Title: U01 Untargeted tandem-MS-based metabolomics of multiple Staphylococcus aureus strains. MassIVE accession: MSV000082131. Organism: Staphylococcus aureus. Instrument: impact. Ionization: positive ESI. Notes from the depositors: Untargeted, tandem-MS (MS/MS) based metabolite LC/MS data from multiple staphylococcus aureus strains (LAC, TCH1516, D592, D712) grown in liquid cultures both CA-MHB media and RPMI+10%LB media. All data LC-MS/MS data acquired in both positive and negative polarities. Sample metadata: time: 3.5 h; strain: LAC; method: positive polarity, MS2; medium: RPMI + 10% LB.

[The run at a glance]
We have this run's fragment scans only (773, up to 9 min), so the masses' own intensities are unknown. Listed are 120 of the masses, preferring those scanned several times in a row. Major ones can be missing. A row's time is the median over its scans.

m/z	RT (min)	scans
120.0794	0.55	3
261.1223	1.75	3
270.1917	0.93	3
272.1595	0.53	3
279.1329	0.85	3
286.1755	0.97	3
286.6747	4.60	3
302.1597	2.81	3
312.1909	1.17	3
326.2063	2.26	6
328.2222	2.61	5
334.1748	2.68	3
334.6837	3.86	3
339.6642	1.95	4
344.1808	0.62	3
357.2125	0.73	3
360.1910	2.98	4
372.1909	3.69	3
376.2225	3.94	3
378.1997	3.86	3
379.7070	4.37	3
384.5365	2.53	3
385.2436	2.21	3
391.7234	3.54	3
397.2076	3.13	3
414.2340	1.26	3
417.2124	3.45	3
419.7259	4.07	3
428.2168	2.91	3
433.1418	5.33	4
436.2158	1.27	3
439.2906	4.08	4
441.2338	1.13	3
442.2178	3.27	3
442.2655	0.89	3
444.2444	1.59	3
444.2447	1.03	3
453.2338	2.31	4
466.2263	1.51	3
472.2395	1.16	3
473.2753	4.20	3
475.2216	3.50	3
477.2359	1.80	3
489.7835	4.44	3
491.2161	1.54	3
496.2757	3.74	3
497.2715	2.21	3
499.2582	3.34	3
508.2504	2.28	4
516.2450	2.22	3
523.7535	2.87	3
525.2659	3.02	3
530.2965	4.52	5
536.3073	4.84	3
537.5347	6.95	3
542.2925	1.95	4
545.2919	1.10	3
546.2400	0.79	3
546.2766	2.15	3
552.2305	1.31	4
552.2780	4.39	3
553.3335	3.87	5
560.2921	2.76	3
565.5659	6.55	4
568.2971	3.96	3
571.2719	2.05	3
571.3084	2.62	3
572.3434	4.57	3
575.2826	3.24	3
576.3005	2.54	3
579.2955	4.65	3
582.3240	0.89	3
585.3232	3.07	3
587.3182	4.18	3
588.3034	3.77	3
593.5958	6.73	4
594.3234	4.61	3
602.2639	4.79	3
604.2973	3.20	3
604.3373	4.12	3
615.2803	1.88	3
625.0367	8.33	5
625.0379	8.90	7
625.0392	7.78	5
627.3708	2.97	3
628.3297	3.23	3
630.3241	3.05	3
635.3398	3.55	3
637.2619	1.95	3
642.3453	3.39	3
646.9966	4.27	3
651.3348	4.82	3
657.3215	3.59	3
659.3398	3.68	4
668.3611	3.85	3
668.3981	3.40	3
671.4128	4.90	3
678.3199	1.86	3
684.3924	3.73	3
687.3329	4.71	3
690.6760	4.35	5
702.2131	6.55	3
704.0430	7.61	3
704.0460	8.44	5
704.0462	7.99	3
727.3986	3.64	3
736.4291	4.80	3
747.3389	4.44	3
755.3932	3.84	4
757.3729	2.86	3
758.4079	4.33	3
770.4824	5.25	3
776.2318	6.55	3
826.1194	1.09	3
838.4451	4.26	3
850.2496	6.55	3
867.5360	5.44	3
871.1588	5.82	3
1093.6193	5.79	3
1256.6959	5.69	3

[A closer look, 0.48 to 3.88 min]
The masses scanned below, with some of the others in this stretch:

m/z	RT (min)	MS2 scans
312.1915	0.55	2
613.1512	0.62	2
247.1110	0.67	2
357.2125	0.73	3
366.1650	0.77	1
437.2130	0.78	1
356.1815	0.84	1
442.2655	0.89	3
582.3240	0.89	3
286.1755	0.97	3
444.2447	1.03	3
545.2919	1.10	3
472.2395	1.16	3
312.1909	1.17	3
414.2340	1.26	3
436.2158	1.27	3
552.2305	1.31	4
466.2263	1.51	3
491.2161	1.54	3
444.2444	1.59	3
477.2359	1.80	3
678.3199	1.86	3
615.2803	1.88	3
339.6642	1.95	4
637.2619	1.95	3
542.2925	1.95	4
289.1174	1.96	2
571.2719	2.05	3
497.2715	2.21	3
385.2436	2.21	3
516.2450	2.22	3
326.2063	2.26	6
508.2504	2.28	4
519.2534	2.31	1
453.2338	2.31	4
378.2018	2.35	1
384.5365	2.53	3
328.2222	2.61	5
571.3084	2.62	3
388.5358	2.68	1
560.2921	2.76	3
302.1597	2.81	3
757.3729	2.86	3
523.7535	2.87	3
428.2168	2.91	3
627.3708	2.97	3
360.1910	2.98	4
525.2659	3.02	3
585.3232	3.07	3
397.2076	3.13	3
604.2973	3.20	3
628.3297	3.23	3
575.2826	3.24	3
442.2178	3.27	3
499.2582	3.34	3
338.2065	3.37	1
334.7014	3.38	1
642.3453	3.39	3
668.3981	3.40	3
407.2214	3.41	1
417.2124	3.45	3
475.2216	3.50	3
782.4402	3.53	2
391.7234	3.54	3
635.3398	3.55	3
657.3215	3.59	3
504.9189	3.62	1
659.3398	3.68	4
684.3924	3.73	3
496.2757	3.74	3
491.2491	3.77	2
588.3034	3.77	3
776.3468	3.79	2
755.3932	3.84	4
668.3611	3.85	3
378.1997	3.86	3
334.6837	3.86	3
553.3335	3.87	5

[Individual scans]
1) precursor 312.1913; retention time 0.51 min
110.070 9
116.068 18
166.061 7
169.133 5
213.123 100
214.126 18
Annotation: Likely Val-pro-pro, CC(C)C(N)C(=O)N1CCCC1C(=O)N1CCCC1C(=O)O or a close isomer (C15H25N3O4, [M+H]+).
Annotated peaks:
- 110.070 = C5H8N3+
- 116.068 = C5H10NO2+ (C10H16N2O2 lost)
- 169.133 = C9H17N2O+ (C6H9NO3 lost)
- 213.123 = C10H17N2O3+ (C5H9NO lost)

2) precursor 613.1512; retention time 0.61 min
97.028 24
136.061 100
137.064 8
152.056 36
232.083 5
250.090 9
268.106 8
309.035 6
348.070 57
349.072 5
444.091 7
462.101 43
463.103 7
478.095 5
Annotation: C20H26N10O11P+; most likely C20H25N10O11P as [M+H]+. No structure assigned. Likely class: Purine nucleotides.
Candidates for C20H25N10O11P [M+H]+, with the chance of each:
- Nc1nc2c(ncn2C2OC(CO)C(OP(=O)(O)OCC3OC(n4cnc5c(N)ncnc54)C(O)C3O)C2O)c(=O)[nH]1 14%
- Nc1nc2c(ncn2C2OC(CO)C(O)C2OP(=O)(O)OCC2OC(n3cnc4c(N)ncnc43)C(O)C2O)c(=O)[nH]1 10%
- Nc1nc2c(ncn2C2OC(COP(=O)(O)OC3C(CO)OC(n4cnc5c(N)ncnc54)C3O)C(O)C2O)c(=O)[nH]1 8%
- other 68%
Annotated peaks:
- 97.028 = C5H5O2+

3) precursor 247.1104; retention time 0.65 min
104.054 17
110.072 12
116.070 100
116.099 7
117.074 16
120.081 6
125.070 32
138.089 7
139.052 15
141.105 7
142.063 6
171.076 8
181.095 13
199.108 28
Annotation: [M+H]+ of C10H18N2O3S; a weak lead is Methionylproline, CSCCC(N)C(=O)N1CCCC1C(=O)O or something close to it. This scan alone may not settle the call.
Annotated peaks:
- 116.070 = C5H10NO2+ (C5H9NOS lost)
- 120.081 = C8H10N+
- 125.070 = C6H9N2O+ (C4H10O2S lost)
- 139.052 = C3H11N2O2S+ (C7H8O lost)
- 142.063 = C10H8N+
- 171.076 = C7H11N2O3+ (C3H8S lost)
- 181.095 = C9H13N2O2+
- 199.108 = C9H15N2O3+ (CH4S lost)

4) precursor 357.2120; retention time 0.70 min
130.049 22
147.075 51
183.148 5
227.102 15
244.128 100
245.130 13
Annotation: [M+H]+ of C16H28N4O5; a weak lead is Ile-Pro-Gln, CCC(C)C(N)C(=O)N1CCCC1C(=O)NC(CCC(N)=O)C(=O)O or something close to it.
Candidates for C16H28N4O5 [M+H]+, with the chance of each:
- Ile-Pro-Gln, CCC(C)C(N)C(=O)N1CCCC1C(=O)NC(CCC(N)=O)C(=O)O 38%
- Leu-Pro-Gln, CC(C)CC(N)C(=O)N1CCCC1C(=O)NC(CCC(N)=O)C(=O)O 20%
- other 42%
Annotated peaks:
- 130.049 = C5H8NO3+
- 147.075 = C5H11N2O3+
- 183.148 = C10H19N2O+ (C6H10N2O4 lost)
- 227.102 = C10H15N2O4+ (C6H14N2O lost)
- 244.128 = C10H18N3O4+ (C6H11NO lost)

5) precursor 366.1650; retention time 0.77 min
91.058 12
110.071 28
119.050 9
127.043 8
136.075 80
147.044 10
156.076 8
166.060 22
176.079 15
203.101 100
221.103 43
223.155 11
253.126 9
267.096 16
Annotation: C17H24N3O6+; most likely C17H23N3O6 as [M+H]+. No structure assigned.
Annotated peaks:
- 110.071 = C5H8N3+
- 136.075 = C8H10NO+
- 147.044 = C9H7O2+
- 156.076 = C6H10N3O2+
- 166.060 = C7H8N3O2+
- 203.101 = C8H15N2O4+ (C9H9NO2 lost)
- 267.096 = C12H15N2O5+ (C5H9NO lost)

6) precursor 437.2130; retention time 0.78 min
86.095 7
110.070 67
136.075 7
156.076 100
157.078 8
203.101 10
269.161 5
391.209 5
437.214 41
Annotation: By mass alone: 86.095 C5H12N+.

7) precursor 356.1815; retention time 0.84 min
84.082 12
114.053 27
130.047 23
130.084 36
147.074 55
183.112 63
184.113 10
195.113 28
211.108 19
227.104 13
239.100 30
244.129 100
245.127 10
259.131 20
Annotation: By mass alone: 147.074 C5H11N2O3+.

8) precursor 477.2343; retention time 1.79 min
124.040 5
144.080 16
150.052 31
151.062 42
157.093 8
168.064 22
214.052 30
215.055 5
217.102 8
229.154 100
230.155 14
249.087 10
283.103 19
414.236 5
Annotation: C20H37N4O7S+; most likely C20H36N4O7S as [M+H]+. No structure assigned. Likely class: Polypeptides.
Candidates for C20H36N4O7S [M+H]+, with the chance of each:
- CCC(C)C(NC(=O)C1CCCN1C(=O)C(CCS(C)=O)NC(=O)C(N)C(C)O)C(=O)O (in silico) 8%
- CC(C)CC(NC(=O)C1CCCN1C(=O)C(CCS(C)=O)NC(=O)C(N)C(C)O)C(=O)O (in silico) 3%
- other 89%
Annotated peaks:
- 144.080 = C10H10N+
- 168.064 = C8H10NO3+
- 214.052 = C9H12NO3S+
- 229.154 = C11H21N2O3+

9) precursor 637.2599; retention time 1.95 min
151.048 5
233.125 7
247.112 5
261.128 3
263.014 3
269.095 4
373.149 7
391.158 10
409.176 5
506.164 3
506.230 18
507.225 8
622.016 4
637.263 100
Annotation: C26H42N6NaO9S+; most likely C26H42N6O9S as [M+Na]+. No structure assigned. Likely class: Polypeptides. Another ion of the same compound would help confirm this.
Annotated peaks:
- 506.164 = C20H29N5NaO7S+ (C6H13NO2 lost)
- 637.263 = precursor

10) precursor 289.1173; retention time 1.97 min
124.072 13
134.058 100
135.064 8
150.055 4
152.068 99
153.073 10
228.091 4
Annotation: Ion formula probably C15H17N2O4+.
Candidates for C15H16N2O4 [M+H]+, with the chance of each:
- Cc1ncc(CO)c(CNc2ccc(C(=O)O)cc2)c1O 8%
- Cc1ncc(CO)c(CNc2ccccc2C(=O)O)c1O 3%
- other 89%
Annotated peaks:
- 134.058 = C8H8NO+ (C7H9NO3 lost)
- 150.055 = C8H8NO2+ (C7H9NO2 lost)
- 152.068 = C8H10NO2+ (C7H7NO2 lost)

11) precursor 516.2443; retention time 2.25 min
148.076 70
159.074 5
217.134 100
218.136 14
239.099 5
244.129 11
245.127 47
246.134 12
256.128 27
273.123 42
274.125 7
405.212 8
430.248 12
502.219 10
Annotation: Ion formula probably C25H34N5O7+.
Annotated peaks:
- 148.076 = C9H10NO+
- 217.134 = C13H17N2O+
- 244.129 = C10H18N3O4+
- 245.127 = C14H17N2O2+
- 256.128 = C11H18N3O4+
- 273.123 = C15H17N2O3+
- 405.212 = C20H29N4O5+ (C5H5NO2 lost)

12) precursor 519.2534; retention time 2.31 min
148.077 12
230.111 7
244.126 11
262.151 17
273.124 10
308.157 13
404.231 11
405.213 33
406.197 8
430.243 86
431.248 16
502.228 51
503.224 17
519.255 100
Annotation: [M+Na]+ of C22H36N6O7; a weak lead is CCC(C)C(NC(=O)C1CCCN1C(=O)CN)C(=O)N1CCCC1C(=O)NC(CC(N)=O)C(=O)O or something close to it. Likely class: Polypeptides. Another ion of the same compound would help confirm this.
Annotated peaks:
- 405.213 = C20H29N4O5+ (C2H7N2NaO2 lost)
- 406.197 = C20H28N3O6+ (C2H8N3NaO lost)
- 502.228 = C22H33N5NaO7+ (NH3 lost)
- 519.255 = precursor

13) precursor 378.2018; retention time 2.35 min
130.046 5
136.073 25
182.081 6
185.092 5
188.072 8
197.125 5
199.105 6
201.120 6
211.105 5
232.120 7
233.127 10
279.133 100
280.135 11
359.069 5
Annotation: C19H28N3O5+; most likely C19H27N3O5 as [M+H]+. No structure assigned. This scan alone may not settle the call.
Candidates for C19H27N3O5 [M+H]+, with the chance of each:
- Val-Pro-Tyr, CC(C)C(N)C(=O)N1CCCC1C(=O)NC(Cc1ccc(O)cc1)C(=O)O 48%
- other 52%
Annotated peaks:
- 182.081 = C9H12NO3+ (C10H16N2O2 lost)
- 185.092 = C8H13N2O3+ (C11H15NO2 lost)
- 199.105 = C9H15N2O3+ (C10H13NO2 lost)
- 211.105 = C10H15N2O3+ (C9H13NO2 lost)
- 233.127 = C13H17N2O2+ (C6H11NO3 lost)
- 279.133 = C14H19N2O4+ (C5H9NO lost)

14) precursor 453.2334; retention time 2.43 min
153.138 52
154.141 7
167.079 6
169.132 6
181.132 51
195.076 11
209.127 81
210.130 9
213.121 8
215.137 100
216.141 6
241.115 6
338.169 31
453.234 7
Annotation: C21H33N4O7+; most likely C21H32N4O7 as [M+H]+. No structure assigned. Likely class: Polypeptides. This scan alone may not settle the call.
Annotated peaks:
- 153.138 = C9H17N2+
- 167.079 = C8H11N2O2+
- 169.132 = C9H17N2O+
- 181.132 = C10H17N2O+
- 195.076 = C9H11N2O3+
- 209.127 = C11H17N2O2+
- 213.121 = C10H17N2O3+
- 215.137 = C10H19N2O3+
- 241.115 = C11H17N2O4+
- 338.169 = C16H24N3O5+ (C5H9NO2 lost)
- 453.234 = precursor

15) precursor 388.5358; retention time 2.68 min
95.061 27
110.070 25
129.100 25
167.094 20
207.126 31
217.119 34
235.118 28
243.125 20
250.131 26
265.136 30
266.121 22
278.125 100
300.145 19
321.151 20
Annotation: By mass alone: 95.061 C5H7N2+.

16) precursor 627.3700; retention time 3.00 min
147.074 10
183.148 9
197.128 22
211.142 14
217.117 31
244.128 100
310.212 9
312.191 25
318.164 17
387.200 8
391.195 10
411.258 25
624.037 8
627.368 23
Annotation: [M+H]+ of C29H50N6O9; a weak lead is CCC(C)C(NC(=O)C1CCCN1C(=O)C(N)C(C)C)C(=O)NC(C(=O)N1CCCC1C(=O)NC(C(=O)O)C(C)O)C(C)O or something close to it.
Candidates for C29H50N6O9 [M+H]+, with the chance of each:
- CCC(C)C(NC(=O)C1CCCN1C(=O)C(N)C(C)C)C(=O)NC(C(=O)N1CCCC1C(=O)NC(C(=O)O)C(C)O)C(C)O 38%
- CC(C)CC(NC(=O)C1CCCN1C(=O)C(N)C(C)C)C(=O)NC(C(=O)N1CCCC1C(=O)NC(C(=O)O)C(C)O)C(C)O (in silico) 4%
- other 58%
Annotated peaks:
- 183.148 = C10H19N2O+
- 197.128 = C10H17N2O2+
- 211.142 = C11H19N2O2+
- 244.128 = C10H18N3O4+
- 312.191 = C15H26N3O4+
- 318.164 = C13H24N3O6+
- 387.200 = C19H31O8+
- 627.368 = precursor

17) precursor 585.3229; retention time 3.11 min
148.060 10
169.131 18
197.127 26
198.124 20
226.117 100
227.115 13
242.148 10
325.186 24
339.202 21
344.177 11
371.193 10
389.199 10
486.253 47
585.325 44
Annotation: [M+H]+ of C26H44N6O9; a weak lead is CC(C)CC(NC(=O)C(CCC(N)=O)NC(=O)C1CCCN1C(=O)C(N)C(C)C)C(=O)NC(CCC(=O)O)C(=O)O or something close to it. Likely class: Polypeptides.
Candidates for C26H44N6O9 [M+H]+, with the chance of each:
- CC(C)CC(NC(=O)C(CCC(N)=O)NC(=O)C1CCCN1C(=O)C(N)C(C)C)C(=O)NC(CCC(=O)O)C(=O)O 22%
- CCC(C)C(NC(=O)C(CCC(N)=O)NC(=O)C1CCCN1C(=O)C(N)C(C)C)C(=O)NC(CCC(=O)O)C(=O)O (in silico) 4%
- other 74%
Annotated peaks:
- 169.131 = C9H17N2O+
- 197.127 = C10H17N2O2+
- 226.117 = C10H16N3O3+
- 227.115 = C14H15N2O+
- 242.148 = C11H20N3O3+
- 371.193 = C16H27N4O6+
- 486.253 = C21H36N5O8+ (C5H9NO lost)
- 585.325 = precursor

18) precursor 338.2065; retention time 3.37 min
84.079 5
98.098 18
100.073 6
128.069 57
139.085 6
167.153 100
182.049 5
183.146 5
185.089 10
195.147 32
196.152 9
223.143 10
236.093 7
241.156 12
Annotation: Formula candidates: C17H28N3O4+ 0.41.

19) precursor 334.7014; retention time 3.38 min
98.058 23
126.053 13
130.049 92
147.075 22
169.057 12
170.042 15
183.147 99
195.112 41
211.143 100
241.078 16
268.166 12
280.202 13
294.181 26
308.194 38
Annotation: By mass alone: 130.049 C5H8NO3+.

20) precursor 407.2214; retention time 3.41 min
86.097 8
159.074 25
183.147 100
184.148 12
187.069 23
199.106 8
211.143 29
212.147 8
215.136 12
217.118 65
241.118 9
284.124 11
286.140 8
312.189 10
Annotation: By mass alone: 86.097 C5H12N+.

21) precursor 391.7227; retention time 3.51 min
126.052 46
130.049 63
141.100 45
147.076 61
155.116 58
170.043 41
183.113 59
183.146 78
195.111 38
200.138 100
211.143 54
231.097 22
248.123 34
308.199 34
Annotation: No confident match or formula.

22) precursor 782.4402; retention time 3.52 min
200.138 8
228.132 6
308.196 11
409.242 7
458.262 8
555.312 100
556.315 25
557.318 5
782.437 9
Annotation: [M+H]+ of C35H59N9O11; a weak lead is CCC(C)C(NC(=O)C(N)CC(N)=O)C(=O)N1CCCC1C(=O)N1CCCC1C(=O)NC(CC(C)C)C(=O)NC(C(=O)NC(CCC(N)=O)C(=O)O)C(C)O or something close to it. Likely class: Polypeptides.
Candidates for C35H59N9O11 [M+H]+, with the chance of each:
- CCC(C)C(NC(=O)C(N)CC(N)=O)C(=O)N1CCCC1C(=O)N1CCCC1C(=O)NC(CC(C)C)C(=O)NC(C(=O)NC(CCC(N)=O)C(=O)O)C(C)O 26%
- other 74%
Annotated peaks:
- 200.138 = C9H18N3O2+
- 308.196 = C16H26N3O3+
- 782.437 = precursor

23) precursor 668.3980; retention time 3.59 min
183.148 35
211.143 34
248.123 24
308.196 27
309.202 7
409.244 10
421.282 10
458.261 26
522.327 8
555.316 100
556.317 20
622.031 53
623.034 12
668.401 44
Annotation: [M+H]+ of C31H53N7O9; a weak lead is CCC(C)C(N)C(=O)N1CCCC1C(=O)N1CCCC1C(=O)NC(CC(C)C)C(=O)NC(C(=O)NC(CCC(N)=O)C(=O)O)C(C)O or something close to it. Likely class: Polypeptides.
Candidates for C31H53N7O9 [M+H]+, with the chance of each:
- CCC(C)C(N)C(=O)N1CCCC1C(=O)N1CCCC1C(=O)NC(CC(C)C)C(=O)NC(C(=O)NC(CCC(N)=O)C(=O)O)C(C)O 37%
- CCC(C)C(N)C(=O)N1CCCC1C(=O)N1CCCC1C(=O)NC(C(=O)NC(C(=O)NC(CCC(N)=O)C(=O)O)C(C)O)C(C)CC (in silico) 3%
- other 60%
Annotated peaks:
- 183.148 = C10H19N2O+
- 211.143 = C11H19N2O2+
- 308.196 = C16H26N3O3+
- 421.282 = C22H37N4O4+
- 522.327 = C26H44N5O6+ (C5H10N2O3 lost)
- 555.316 = C30H43N4O6+
- 668.401 = precursor

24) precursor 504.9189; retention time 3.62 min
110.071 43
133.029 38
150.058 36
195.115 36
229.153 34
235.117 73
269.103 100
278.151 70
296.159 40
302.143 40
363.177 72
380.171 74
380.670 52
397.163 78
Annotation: Unassigned.

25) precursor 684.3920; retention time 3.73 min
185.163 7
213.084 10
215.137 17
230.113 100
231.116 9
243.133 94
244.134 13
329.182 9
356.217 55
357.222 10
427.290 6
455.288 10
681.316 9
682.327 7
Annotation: C31H54N7O10+; most likely C31H53N7O10 as [M+H]+. No structure assigned. Likely class: Carboxylic acids and derivatives.
Annotated peaks:
- 185.163 = C10H21N2O+
- 215.137 = C10H19N2O3+
- 455.288 = C27H39N2O4+

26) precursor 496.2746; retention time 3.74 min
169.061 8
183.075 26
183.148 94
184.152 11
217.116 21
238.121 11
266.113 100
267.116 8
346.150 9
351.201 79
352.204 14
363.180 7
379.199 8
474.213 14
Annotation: C23H38N5O7+; most likely C23H37N5O7 as [M+H]+. No structure assigned. Likely class: Polypeptides.
Candidates for C23H37N5O7 [M+H]+, with the chance of each:
- CCC(C)C(NC(=O)C1CCCN1C(=O)CNC(=O)C1CCC(=O)N1)C(=O)NC(C(=O)O)C(C)C (in silico) 15%
- CC(C)CC(NC(=O)C1CCCN1C(=O)CNC(=O)C1CCC(=O)N1)C(=O)NC(C(=O)O)C(C)C (in silico) 4%
- other 81%
Annotated peaks:
- 169.061 = C7H9N2O3+
- 183.075 = C8H11N2O3+
- 183.148 = C10H19N2O+
- 217.116 = C9H17N2O4+
- 238.121 = C16H16NO+
- 266.113 = C12H16N3O4+
- 351.201 = C17H27N4O4+ (C6H11NO3 lost)

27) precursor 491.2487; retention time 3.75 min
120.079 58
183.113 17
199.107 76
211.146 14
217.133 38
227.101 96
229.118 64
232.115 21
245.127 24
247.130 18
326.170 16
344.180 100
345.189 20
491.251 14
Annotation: C24H35N4O7+; most likely C24H34N4O7 as [M+H]+. No structure assigned.
Candidates for C24H34N4O7 [M+H]+, with the chance of each:
- CC(C)C(NC(=O)C(CCC(=O)O)NC(=O)C1CCCN1C(=O)C(N)Cc1ccccc1)C(=O)O (in silico) 23%
- other 77%
Annotated peaks:
- 120.079 = C8H10N+
- 183.113 = C9H15N2O2+
- 199.107 = C9H15N2O3+
- 211.146 = C16H19+
- 217.133 = C13H17N2O+
- 227.101 = C10H15N2O4+
- 229.118 = C10H17N2O4+
- 245.127 = C14H17N2O2+
- 326.170 = C15H24N3O5+ (C9H11NO2 lost)
- 344.180 = C15H26N3O6+ (C9H9NO lost)
- 491.251 = precursor

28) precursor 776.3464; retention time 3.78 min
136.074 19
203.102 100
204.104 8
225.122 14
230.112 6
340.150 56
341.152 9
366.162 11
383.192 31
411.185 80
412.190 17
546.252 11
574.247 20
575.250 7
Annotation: C35H50N7O13+; most likely C35H49N7O13 as [M+H]+. No structure assigned.
Candidates for C35H49N7O13 [M+H]+, with the chance of each:
- CC(C)CC(NC(=O)C1CCC(=O)N1)C(=O)NC(CC(=O)O)C(=O)NC(C)C(=O)NC(Cc1ccc(O)cc1)C(=O)N1CCCC1C(=O)NC(CO)C(=O)O (in silico) 10%
- other 90%
Annotated peaks:
- 225.122 = C11H17N2O3+

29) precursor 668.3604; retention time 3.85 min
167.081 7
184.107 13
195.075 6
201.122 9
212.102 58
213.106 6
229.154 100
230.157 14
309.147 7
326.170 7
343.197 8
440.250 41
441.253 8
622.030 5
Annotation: C30H50N7O10+; most likely C30H49N7O10 as [M+H]+. No structure assigned.
Annotated peaks:
- 167.081 = C8H11N2O2+
- 184.107 = C8H14N3O2+
- 195.075 = C9H11N2O3+
- 201.122 = C9H17N2O3+
- 212.102 = C9H14N3O3+
- 229.154 = C11H21N2O3+

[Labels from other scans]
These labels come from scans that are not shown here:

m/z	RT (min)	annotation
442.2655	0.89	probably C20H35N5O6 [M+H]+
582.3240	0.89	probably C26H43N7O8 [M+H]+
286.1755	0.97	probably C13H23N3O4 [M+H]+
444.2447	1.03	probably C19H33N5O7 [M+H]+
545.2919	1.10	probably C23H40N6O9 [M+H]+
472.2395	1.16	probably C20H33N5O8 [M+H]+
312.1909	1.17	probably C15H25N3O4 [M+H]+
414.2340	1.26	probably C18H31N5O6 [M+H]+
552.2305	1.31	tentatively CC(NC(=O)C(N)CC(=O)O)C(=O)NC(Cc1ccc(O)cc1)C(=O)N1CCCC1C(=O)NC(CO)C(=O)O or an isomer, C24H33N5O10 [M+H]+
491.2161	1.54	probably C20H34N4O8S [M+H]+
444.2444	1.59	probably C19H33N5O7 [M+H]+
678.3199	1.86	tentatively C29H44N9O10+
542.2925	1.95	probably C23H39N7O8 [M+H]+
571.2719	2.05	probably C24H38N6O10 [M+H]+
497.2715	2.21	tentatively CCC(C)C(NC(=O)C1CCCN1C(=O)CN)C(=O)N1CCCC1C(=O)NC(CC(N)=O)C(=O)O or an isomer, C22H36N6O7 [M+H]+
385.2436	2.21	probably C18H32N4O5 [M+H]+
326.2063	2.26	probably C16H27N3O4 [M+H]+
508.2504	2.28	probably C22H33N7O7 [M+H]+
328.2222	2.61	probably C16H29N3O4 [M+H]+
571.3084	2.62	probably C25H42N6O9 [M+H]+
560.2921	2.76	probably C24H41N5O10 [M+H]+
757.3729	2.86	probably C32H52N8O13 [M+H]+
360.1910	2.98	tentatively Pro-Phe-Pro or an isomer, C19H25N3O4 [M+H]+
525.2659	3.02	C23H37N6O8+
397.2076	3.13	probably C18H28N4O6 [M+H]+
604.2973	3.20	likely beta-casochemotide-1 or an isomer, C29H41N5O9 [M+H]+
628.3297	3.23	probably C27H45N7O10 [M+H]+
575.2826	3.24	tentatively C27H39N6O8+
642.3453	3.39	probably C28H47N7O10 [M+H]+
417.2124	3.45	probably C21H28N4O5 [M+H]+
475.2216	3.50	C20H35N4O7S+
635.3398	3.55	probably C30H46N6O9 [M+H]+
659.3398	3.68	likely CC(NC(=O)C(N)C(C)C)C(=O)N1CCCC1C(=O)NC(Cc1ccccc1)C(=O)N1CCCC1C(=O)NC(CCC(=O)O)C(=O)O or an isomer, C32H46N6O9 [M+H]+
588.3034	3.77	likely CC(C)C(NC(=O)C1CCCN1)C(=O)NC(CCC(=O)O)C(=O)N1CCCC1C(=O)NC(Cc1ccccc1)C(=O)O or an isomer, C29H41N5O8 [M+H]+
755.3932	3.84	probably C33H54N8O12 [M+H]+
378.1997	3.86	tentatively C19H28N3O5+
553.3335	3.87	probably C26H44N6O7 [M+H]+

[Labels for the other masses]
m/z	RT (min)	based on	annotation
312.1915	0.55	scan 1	likely Val-pro-pro or an isomer, C15H25N3O4 [M+H]+
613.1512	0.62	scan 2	probably C20H25N10O11P [M+H]+
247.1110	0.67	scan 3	tentatively Methionylproline or an isomer, C10H18N2O3S [M+H]+
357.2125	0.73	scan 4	tentatively Ile-Pro-Gln or an isomer, C16H28N4O5 [M+H]+
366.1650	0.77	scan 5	probably C17H23N3O6 [M+H]+
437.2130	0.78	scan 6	no label
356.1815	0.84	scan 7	no label
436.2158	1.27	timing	probably [M+Na]+ of the molecule that gives 414.2340 (C18H31N5O6)
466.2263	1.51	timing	probably [M+Na]+ of the molecule that gives 444.2444 (C19H33N5O7)
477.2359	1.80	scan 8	probably C20H36N4O7S [M+H]+
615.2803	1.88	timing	probably [M+H]+ of the molecule that gives 637.2619 (C26H42N6O9S)
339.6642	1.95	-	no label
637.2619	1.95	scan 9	probably C26H42N6O9S [M+Na]+
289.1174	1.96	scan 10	tentatively C15H17N2O4+
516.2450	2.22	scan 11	tentatively C25H34N5O7+
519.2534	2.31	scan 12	tentatively CCC(C)C(NC(=O)C1CCCN1C(=O)CN)C(=O)N1CCCC1C(=O)NC(CC(N)=O)C(=O)O or an isomer, C22H36N6O7 [M+Na]+
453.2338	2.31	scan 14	probably C21H32N4O7 [M+H]+
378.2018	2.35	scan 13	probably C19H27N3O5 [M+H]+
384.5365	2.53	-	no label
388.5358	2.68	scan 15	no label
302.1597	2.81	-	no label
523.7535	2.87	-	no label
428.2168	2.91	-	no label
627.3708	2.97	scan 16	tentatively CCC(C)C(NC(=O)C1CCCN1C(=O)C(N)C(C)C)C(=O)NC(C(=O)N1CCCC1C(=O)NC(C(=O)O)C(C)O)C(C)O or an isomer, C29H50N6O9 [M+H]+
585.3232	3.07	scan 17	tentatively CC(C)CC(NC(=O)C(CCC(N)=O)NC(=O)C1CCCN1C(=O)C(N)C(C)C)C(=O)NC(CCC(=O)O)C(=O)O or an isomer, C26H44N6O9 [M+H]+
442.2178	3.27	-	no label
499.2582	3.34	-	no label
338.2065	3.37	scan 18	no label
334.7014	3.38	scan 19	no label
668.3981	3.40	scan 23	tentatively CCC(C)C(N)C(=O)N1CCCC1C(=O)N1CCCC1C(=O)NC(CC(C)C)C(=O)NC(C(=O)NC(CCC(N)=O)C(=O)O)C(C)O or an isomer, C31H53N7O9 [M+H]+
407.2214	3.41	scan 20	no label
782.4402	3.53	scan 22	tentatively CCC(C)C(NC(=O)C(N)CC(N)=O)C(=O)N1CCCC1C(=O)N1CCCC1C(=O)NC(CC(C)C)C(=O)NC(C(=O)NC(CCC(N)=O)C(=O)O)C(C)O or an isomer, C35H59N9O11 [M+H]+
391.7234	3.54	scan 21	no label
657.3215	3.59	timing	probably [M+Na]+ of the molecule that gives 635.3398 (C30H46N6O9)
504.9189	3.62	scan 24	no label
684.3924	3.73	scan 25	probably C31H53N7O10 [M+H]+
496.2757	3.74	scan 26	probably C23H37N5O7 [M+H]+
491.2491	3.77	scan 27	probably C24H34N4O7 [M+H]+
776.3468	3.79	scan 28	probably C35H49N7O13 [M+H]+
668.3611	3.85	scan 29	probably C30H49N7O10 [M+H]+
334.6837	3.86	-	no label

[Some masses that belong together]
- At 1.26 min, 2 masses probably come from one molecule, C18H31N5O6: 414.2340 [M+H]+ and 436.2158 [M+Na]+.
- At 1.59 min, 2 masses probably come from one molecule, C19H33N5O7: 444.2444 [M+H]+ and 466.2263 [M+Na]+.
- At 1.95 min, 2 masses probably come from one molecule, C26H42N6O9S: 637.2619 [M+Na]+ and 615.2803 [M+H]+.
- At 3.55 min, 2 masses probably come from one molecule, C30H46N6O9: 635.3398 [M+H]+ and 657.3215 [M+Na]+.